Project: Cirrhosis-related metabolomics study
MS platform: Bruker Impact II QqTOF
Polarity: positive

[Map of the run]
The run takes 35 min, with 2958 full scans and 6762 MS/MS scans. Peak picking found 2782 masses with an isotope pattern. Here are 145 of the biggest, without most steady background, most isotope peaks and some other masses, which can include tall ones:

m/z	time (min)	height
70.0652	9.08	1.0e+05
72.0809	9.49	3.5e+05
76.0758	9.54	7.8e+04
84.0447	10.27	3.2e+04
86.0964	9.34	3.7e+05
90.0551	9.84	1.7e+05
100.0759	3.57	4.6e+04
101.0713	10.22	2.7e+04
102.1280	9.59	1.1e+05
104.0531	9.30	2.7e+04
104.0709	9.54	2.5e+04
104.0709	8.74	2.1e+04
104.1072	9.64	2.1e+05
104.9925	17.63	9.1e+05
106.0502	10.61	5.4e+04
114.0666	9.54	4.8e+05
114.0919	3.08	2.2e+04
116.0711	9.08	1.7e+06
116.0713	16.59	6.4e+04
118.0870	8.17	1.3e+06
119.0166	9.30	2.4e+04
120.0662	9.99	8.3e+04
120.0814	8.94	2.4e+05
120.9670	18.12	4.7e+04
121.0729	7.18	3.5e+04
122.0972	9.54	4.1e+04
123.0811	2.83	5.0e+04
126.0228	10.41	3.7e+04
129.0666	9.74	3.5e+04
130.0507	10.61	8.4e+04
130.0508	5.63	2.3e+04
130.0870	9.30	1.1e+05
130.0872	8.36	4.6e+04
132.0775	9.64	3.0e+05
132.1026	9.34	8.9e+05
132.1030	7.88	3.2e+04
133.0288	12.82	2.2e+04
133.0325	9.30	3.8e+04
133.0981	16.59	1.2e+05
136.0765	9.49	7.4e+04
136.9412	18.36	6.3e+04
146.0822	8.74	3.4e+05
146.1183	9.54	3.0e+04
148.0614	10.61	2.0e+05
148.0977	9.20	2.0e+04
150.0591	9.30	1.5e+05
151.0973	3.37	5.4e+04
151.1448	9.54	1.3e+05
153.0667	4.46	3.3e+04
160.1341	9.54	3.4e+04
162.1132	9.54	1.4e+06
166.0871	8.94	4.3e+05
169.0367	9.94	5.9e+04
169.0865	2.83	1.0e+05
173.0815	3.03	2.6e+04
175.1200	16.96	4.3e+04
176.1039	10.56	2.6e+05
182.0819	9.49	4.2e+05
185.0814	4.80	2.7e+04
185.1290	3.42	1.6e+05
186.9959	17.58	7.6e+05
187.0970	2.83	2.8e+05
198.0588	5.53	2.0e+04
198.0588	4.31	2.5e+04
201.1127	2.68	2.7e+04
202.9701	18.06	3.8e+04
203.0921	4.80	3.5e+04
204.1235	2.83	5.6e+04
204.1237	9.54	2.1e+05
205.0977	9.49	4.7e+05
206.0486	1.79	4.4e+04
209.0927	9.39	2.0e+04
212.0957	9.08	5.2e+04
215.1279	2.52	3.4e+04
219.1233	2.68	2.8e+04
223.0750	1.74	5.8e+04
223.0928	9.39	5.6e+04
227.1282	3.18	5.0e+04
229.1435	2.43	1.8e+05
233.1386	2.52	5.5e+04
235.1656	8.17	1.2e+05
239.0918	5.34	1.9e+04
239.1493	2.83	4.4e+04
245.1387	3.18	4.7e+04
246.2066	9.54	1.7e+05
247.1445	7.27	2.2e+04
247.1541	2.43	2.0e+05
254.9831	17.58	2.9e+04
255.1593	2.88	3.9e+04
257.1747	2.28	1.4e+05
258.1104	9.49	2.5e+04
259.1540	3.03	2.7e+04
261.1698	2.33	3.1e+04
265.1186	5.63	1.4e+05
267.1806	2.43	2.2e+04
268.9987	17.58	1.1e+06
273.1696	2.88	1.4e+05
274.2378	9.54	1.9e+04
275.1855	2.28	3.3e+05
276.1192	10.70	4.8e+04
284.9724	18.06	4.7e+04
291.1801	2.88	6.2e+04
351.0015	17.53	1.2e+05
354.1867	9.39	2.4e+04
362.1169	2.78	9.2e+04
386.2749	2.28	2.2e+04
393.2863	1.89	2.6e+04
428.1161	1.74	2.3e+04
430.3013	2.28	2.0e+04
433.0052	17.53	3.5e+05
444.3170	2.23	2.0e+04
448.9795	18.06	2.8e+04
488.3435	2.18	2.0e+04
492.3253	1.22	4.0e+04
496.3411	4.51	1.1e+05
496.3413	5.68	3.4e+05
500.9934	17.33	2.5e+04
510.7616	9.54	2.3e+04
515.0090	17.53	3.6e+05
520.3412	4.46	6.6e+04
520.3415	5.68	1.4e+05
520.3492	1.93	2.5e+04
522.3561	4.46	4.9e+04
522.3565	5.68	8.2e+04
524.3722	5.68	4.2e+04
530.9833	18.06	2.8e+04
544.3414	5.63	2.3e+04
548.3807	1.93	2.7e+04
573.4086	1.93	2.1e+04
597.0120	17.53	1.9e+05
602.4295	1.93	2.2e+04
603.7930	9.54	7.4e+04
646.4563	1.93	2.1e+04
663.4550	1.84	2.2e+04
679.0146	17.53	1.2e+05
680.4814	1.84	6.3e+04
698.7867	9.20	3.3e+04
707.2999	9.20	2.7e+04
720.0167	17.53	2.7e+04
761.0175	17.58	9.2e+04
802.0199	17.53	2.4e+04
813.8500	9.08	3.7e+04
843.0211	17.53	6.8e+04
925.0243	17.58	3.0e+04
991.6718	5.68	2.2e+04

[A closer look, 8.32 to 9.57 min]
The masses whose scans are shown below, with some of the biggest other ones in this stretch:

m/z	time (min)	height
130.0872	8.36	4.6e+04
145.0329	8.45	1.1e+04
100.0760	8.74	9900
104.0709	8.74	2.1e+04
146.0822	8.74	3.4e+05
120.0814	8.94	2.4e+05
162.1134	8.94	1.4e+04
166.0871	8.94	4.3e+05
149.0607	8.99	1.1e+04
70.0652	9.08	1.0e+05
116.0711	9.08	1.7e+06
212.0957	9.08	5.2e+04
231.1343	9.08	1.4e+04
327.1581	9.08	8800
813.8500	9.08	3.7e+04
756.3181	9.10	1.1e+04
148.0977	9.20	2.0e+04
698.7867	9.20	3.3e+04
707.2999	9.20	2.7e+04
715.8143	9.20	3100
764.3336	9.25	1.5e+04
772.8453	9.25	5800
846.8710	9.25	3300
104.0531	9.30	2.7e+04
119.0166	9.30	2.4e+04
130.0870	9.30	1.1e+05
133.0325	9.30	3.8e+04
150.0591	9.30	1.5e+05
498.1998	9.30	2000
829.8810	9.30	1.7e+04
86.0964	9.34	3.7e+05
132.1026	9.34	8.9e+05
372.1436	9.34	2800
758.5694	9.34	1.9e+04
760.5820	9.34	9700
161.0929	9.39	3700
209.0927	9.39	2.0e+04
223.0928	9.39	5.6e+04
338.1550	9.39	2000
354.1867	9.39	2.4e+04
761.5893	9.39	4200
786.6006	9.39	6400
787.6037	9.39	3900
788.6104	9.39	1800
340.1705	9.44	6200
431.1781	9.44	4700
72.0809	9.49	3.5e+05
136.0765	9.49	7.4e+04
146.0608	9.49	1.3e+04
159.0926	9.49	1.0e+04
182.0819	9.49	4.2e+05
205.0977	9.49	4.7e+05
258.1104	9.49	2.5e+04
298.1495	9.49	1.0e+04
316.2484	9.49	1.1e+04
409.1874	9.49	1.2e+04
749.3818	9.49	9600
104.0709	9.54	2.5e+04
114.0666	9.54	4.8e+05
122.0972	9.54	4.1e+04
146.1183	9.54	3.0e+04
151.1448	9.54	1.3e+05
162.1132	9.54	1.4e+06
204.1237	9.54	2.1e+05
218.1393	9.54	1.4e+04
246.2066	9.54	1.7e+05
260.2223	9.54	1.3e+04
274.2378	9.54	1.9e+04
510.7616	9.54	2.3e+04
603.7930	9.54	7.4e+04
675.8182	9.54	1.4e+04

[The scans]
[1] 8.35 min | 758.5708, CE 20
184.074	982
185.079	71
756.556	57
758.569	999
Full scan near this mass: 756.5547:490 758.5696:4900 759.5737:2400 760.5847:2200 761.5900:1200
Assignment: Ion C42H81NO8P+, likely [M+H]+ of C42H80NO8P; structure open. Likely class: Glycerophospholipids.
Peak assignments: 184.074 = C5H15NO4P+ | 758.569 = C42H81NO8P+ precursor

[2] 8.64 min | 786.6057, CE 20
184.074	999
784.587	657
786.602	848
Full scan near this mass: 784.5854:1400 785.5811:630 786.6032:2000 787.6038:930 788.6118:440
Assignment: Tentative composition C44H85NO8P+. Likely class: Glycerophospholipids. This scan alone may not settle the call.
Peak assignments: 184.074 = C5H15NO4P+ | 786.602 = C44H85NO8P+ precursor

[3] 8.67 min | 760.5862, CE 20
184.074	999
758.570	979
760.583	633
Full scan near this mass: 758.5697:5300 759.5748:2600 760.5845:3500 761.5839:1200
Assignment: Probably PC 34:1, C42H82NO8P, as [M+H]+.
Peak assignments: 184.074 = C5H15NO4P+ | 760.583 = C42H83NO8P+ precursor

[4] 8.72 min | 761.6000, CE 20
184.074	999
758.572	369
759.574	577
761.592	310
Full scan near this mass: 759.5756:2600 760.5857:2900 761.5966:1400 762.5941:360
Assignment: Tentative composition C42H83NO8P+. What was isolated is the M+1 isotope of that ion.

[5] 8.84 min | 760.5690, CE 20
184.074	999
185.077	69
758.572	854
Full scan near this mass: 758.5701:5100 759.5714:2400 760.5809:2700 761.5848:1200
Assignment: Tentatively the lipid PC 34:2 (C42H80NO8P, [M+H]+). What was isolated is the M+2 isotope of that ion.

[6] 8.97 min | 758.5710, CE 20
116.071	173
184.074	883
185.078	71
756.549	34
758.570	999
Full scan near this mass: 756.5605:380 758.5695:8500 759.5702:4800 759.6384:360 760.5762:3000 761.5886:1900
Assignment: Tentative composition C42H81NO8P+.
Peak assignments: 116.071 = C5H10NO2+ | 184.074 = C5H15NO4P+ | 758.570 = C42H81NO8P+ precursor

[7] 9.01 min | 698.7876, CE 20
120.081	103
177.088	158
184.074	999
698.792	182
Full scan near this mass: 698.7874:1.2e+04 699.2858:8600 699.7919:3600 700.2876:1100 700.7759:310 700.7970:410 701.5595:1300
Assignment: Likely multiply charged ion. Another ion of the same compound would help confirm this.

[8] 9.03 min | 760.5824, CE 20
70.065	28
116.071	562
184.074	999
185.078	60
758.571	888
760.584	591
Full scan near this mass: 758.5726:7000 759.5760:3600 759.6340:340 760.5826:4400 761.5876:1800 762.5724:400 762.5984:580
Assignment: Level 3: PC 34:1 | C42H82NO8P | [M+H]+. Sum composition; the individual chains are not resolved.
Peak assignments: 116.071 = C5H10NO2+ | 184.074 = C5H15NO4P+ | 760.584 = C42H83NO8P+ precursor

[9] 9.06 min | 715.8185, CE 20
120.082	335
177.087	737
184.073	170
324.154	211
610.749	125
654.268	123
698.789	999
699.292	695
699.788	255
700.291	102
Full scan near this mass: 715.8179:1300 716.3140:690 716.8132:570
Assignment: Likely multiply charged ion. Another ion of the same compound would help confirm this.

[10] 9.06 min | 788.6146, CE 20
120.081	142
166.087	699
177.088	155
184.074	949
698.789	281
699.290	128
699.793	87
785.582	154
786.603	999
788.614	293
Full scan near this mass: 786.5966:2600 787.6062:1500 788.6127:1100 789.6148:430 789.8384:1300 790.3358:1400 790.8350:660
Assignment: Level 3: PC 36:1 | C44H86NO8P | [M+H]+. Sum composition; the individual chains are not resolved.
Peak assignments: 120.081 = C8H10N+ | 166.087 = C9H12NO2+ | 184.074 = C5H15NO4P+ | 788.614 = C44H87NO8P+ precursor

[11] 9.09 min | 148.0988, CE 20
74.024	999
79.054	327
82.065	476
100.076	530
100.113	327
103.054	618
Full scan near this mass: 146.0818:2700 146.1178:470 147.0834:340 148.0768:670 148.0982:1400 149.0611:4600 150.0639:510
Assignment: Ion formula C6H14NO3+; adduct and structure open. This scan alone may not settle the call.
Peak assignments: 74.024 = C2H4NO2+ (C4H10O lost) | 82.065 = C5H8N+ | 100.076 = C5H10NO+ (CH4O2 lost)

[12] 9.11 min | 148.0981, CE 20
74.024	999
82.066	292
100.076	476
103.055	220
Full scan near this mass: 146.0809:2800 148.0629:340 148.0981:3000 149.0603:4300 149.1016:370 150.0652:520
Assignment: Ion formula C6H14NO3+; adduct and structure open. This scan alone may not settle the call.
Peak assignments: 74.024 = C2H4NO2+ (C4H10O lost) | 82.066 = C5H8N+ | 100.076 = C5H10NO+ (CH4O2 lost)

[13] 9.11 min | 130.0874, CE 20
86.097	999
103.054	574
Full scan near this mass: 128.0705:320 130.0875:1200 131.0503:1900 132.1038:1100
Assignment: Tentative composition C6H12NO2+. Another ion of the same compound would help confirm this.
Peak assignments: 86.097 = C5H12N+ (CO2 lost)

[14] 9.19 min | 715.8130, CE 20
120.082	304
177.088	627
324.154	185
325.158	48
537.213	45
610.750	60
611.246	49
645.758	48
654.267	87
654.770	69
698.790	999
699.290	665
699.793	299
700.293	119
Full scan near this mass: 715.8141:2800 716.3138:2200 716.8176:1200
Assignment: Likely multiply charged ion. Another ion of the same compound would help confirm this.

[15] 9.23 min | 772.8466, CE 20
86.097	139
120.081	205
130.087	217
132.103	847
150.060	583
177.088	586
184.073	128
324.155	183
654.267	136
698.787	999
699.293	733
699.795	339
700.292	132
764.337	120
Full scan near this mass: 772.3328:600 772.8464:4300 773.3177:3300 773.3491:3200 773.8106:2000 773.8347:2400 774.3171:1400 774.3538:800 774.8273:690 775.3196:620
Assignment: Likely multiply charged ion. Another ion of the same compound would help confirm this. The spectrum may be mixed.

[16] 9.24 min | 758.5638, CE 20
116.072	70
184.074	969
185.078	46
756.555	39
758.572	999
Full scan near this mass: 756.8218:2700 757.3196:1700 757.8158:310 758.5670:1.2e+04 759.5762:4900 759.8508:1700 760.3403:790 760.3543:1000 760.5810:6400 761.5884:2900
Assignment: Probably PC 34:2, C42H80NO8P, as [M+H]+. This scan alone may not settle the call.
Peak assignments: 116.072 = C5H10NO2+ | 184.074 = C5H15NO4P+ | 758.572 = C42H81NO8P+ precursor

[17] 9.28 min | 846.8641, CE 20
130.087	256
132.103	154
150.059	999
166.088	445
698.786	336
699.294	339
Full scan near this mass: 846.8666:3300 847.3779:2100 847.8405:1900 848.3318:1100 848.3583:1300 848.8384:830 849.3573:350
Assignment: Likely multiply charged ion. Another ion of the same compound would help confirm this.

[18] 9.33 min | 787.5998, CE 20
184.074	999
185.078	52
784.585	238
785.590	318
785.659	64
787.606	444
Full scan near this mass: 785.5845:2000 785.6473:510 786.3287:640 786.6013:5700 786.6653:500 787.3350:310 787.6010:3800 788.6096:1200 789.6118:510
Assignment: Tentative composition C44H85NO8P+. What was isolated is the M+1 isotope of that ion.

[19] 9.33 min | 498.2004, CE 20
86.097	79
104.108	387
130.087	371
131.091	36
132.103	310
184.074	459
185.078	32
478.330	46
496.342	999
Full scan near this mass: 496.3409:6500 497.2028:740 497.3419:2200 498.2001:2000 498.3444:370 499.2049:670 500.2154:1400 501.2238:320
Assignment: Fragments with one fitting formula: 104.108 C5H14NO+, 86.097 C5H12N+. Commonly read as 104.108 (choline), though other structures fit.

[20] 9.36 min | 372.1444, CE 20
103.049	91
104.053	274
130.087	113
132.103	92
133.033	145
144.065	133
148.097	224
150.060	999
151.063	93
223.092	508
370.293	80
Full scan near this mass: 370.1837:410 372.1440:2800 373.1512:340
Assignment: Tentative composition C15H27KNO7+. Another ion of the same compound would help confirm this.

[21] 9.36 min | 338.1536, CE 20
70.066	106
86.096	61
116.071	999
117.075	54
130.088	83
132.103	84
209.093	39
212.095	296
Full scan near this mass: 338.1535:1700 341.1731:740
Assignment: Fragments with one fitting formula: 116.071 C5H10NO2+, 86.096 C5H12N+, 70.066 C4H8N+. Formula candidates: C16H24N3O3S+ 0.27.

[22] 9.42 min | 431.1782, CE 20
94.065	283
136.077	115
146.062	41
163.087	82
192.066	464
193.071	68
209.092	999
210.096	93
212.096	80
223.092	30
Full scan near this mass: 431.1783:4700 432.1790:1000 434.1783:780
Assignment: Formula candidates: C17H27N4O9+ 0.22.

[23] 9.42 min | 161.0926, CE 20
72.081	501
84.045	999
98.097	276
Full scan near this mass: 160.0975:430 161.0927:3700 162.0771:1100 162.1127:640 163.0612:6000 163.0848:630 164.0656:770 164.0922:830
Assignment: Ion C6H13N2O3+, likely [M+H]+ of C6H12N2O3; structure open.
Peak assignments: 72.081 = C4H10N+ (C2H3NO3 lost) | 84.045 = C4H6NO+ (C2H7NO2 lost)

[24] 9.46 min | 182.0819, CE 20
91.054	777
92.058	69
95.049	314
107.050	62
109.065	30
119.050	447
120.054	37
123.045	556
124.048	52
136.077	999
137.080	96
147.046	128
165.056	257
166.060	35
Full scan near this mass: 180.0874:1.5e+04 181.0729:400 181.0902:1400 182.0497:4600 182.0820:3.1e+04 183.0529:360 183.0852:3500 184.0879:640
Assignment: C9H11NO3, seen as [M+H]+. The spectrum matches Tyrosine, NC(Cc1ccc(O)cc1)C(=O)O (MSI level 2). Class: Carboxylic acids and derivatives.
Peak assignments: 91.054 = C7H7+ benzyl/tropylium | 95.049 = C6H7O+ (C3H5NO2 lost) | 107.050 = C7H7O+ hydroxybenzyl | 109.065 = C7H9O+ (C2H3NO2 lost) | 119.050 = C8H7O+ (CH5NO2 lost) | 123.045 = C7H7O2+ (C2H5NO lost) | 136.077 = C8H10NO+ tyrosine immonium | 147.046 = C9H7O2+ (H2O + NH3 lost) | 165.056 = C9H9O3+ (NH3 lost)

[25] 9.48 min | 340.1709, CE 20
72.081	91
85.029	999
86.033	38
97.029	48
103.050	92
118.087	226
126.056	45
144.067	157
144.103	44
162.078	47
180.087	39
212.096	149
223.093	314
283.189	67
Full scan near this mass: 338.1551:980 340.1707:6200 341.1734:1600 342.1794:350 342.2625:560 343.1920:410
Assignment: Fragments with one fitting formula: 118.087 C5H12NO2+, 72.081 C4H10N+. Formula candidates: C14H31NO4PS+ 0.17; C16H26N3O3S+ 0.11; C12H26N3O8+ 0.10.

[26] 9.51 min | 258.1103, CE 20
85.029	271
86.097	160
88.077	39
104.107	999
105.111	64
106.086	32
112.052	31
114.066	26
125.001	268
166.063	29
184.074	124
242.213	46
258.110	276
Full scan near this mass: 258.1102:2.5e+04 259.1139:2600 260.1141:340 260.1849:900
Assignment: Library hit: Glycero-3-phosphocholine; C8H20NO6P; [M+H]+; C[N+](C)(C)CCOP(=O)([O-])OCC(O)CO. Regioisomers cannot be ruled out by MS2.
Peak assignments: 86.097 = C5H12N+ (C3H9O6P lost) | 104.107 = C5H14NO+ (C3H7O5P lost) | 125.001 = C2H6O4P+ (C6H15NO2 lost) | 166.063 = C5H13NO3P+ (C3H8O3 lost) | 184.074 = C5H15NO4P+ (C3H6O2 lost) | 258.110 = C8H21NO6P+ precursor

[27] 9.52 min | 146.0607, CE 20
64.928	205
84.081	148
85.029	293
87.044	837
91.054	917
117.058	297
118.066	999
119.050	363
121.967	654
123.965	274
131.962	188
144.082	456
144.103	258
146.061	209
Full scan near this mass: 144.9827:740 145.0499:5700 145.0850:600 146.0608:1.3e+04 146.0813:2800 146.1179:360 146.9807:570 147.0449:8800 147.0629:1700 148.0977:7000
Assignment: Ion formula C9H8NO+; adduct and structure open. May be an in-source fragment.

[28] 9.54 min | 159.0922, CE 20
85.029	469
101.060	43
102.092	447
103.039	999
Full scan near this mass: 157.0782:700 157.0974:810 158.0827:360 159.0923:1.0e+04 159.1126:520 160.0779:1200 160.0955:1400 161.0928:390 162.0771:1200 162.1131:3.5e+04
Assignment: Tentative composition C10H11N2+. This spectrum alone may not be enough to confirm it. Much of the strong signal is not assigned to this ion.

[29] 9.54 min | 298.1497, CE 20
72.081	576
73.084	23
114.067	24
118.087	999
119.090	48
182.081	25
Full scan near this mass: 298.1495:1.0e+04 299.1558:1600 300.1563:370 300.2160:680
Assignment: Losses from the precursor: C6H12O6 to 118.087. Formula candidates: C11H24NO8+ 0.59; C15H24NO3S+ 0.31. If right, neutral C11H23NO8, [M+H]+. Assuming C11H24NO8+: fragments: 118.087 C5H12NO2+, 72.081 C4H10N+.

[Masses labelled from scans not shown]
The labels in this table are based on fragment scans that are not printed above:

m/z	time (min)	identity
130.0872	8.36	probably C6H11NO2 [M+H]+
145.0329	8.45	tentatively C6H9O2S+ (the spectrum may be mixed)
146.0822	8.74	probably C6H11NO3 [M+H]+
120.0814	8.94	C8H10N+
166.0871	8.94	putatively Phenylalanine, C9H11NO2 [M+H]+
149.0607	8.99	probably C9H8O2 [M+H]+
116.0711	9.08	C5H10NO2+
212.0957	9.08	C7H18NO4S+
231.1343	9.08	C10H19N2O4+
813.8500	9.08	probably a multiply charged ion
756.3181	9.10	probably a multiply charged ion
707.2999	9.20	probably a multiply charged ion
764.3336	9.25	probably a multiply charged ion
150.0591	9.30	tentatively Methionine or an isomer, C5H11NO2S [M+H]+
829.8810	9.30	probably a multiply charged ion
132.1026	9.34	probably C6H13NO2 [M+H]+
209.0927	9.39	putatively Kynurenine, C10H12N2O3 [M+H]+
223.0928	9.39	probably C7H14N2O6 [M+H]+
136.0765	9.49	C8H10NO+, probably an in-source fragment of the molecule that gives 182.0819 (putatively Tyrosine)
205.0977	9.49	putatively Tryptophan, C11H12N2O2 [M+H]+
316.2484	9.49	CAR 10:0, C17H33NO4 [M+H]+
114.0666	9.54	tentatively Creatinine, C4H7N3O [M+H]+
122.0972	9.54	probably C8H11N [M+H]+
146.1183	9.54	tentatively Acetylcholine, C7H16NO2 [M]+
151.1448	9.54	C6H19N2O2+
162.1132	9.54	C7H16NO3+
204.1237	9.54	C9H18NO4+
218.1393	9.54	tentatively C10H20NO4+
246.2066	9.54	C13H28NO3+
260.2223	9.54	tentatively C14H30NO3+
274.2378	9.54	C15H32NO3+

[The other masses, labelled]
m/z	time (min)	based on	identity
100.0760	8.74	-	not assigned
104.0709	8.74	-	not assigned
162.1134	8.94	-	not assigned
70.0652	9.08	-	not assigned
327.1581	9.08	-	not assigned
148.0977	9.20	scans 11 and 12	probably C6H14NO3+
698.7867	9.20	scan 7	probably a multiply charged ion
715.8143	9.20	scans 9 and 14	probably a multiply charged ion
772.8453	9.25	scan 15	probably a multiply charged ion
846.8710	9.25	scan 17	probably a multiply charged ion
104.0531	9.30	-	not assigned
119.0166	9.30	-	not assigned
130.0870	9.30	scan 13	tentatively C6H12NO2+
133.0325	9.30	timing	probably [M+H-NH3]+ of the molecule that gives 150.0591 (tentatively Methionine or an isomer)
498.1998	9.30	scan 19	not assigned
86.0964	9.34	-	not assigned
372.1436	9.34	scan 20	tentatively C15H27KNO7+
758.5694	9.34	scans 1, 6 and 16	likely PC 34:2, C42H80NO8P [M+H]+
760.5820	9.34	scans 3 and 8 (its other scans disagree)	likely PC 34:1, C42H82NO8P [M+H]+
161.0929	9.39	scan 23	probably C6H12N2O3 [M+H]+
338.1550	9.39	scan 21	not assigned
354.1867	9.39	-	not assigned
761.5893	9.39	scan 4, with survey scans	probably an isotope peak of 760.5820
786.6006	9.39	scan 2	tentatively C44H85NO8P+
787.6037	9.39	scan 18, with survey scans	probably an isotope peak of 786.6006
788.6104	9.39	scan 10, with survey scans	probably an isotope peak of 786.6006, and not the ion that its scan alone suggests
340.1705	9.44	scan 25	not assigned
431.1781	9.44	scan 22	not assigned
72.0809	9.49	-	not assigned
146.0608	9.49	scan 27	probably C9H8NO+
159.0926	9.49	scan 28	tentatively C10H11N2+ (the spectrum may be mixed)
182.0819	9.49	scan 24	putatively Tyrosine, C9H11NO3 [M+H]+
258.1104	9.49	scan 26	putatively Glycero-3-phosphocholine, C8H20NO6P [M+H]+
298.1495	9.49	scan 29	not assigned
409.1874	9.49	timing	probably [2M+H]+ of the molecule that gives 205.0977 (putatively Tryptophan)
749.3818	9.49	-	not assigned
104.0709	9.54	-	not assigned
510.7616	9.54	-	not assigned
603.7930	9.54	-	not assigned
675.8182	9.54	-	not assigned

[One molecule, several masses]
- At 9.30 min, 2 masses probably come from one molecule, tentatively Methionine or an isomer (C5H11NO2S): 150.0591 [M+H]+ and 133.0325 [M+H-NH3]+.
- At 9.49 min, 2 masses probably come from one molecule, putatively Tyrosine (C9H11NO3): 182.0819 [M+H]+ and 136.0765 fragment.
- At 9.49 min, 2 masses probably come from one molecule, putatively Tryptophan (C11H12N2O2): 205.0977 [M+H]+ and 409.1874 [2M+H]+.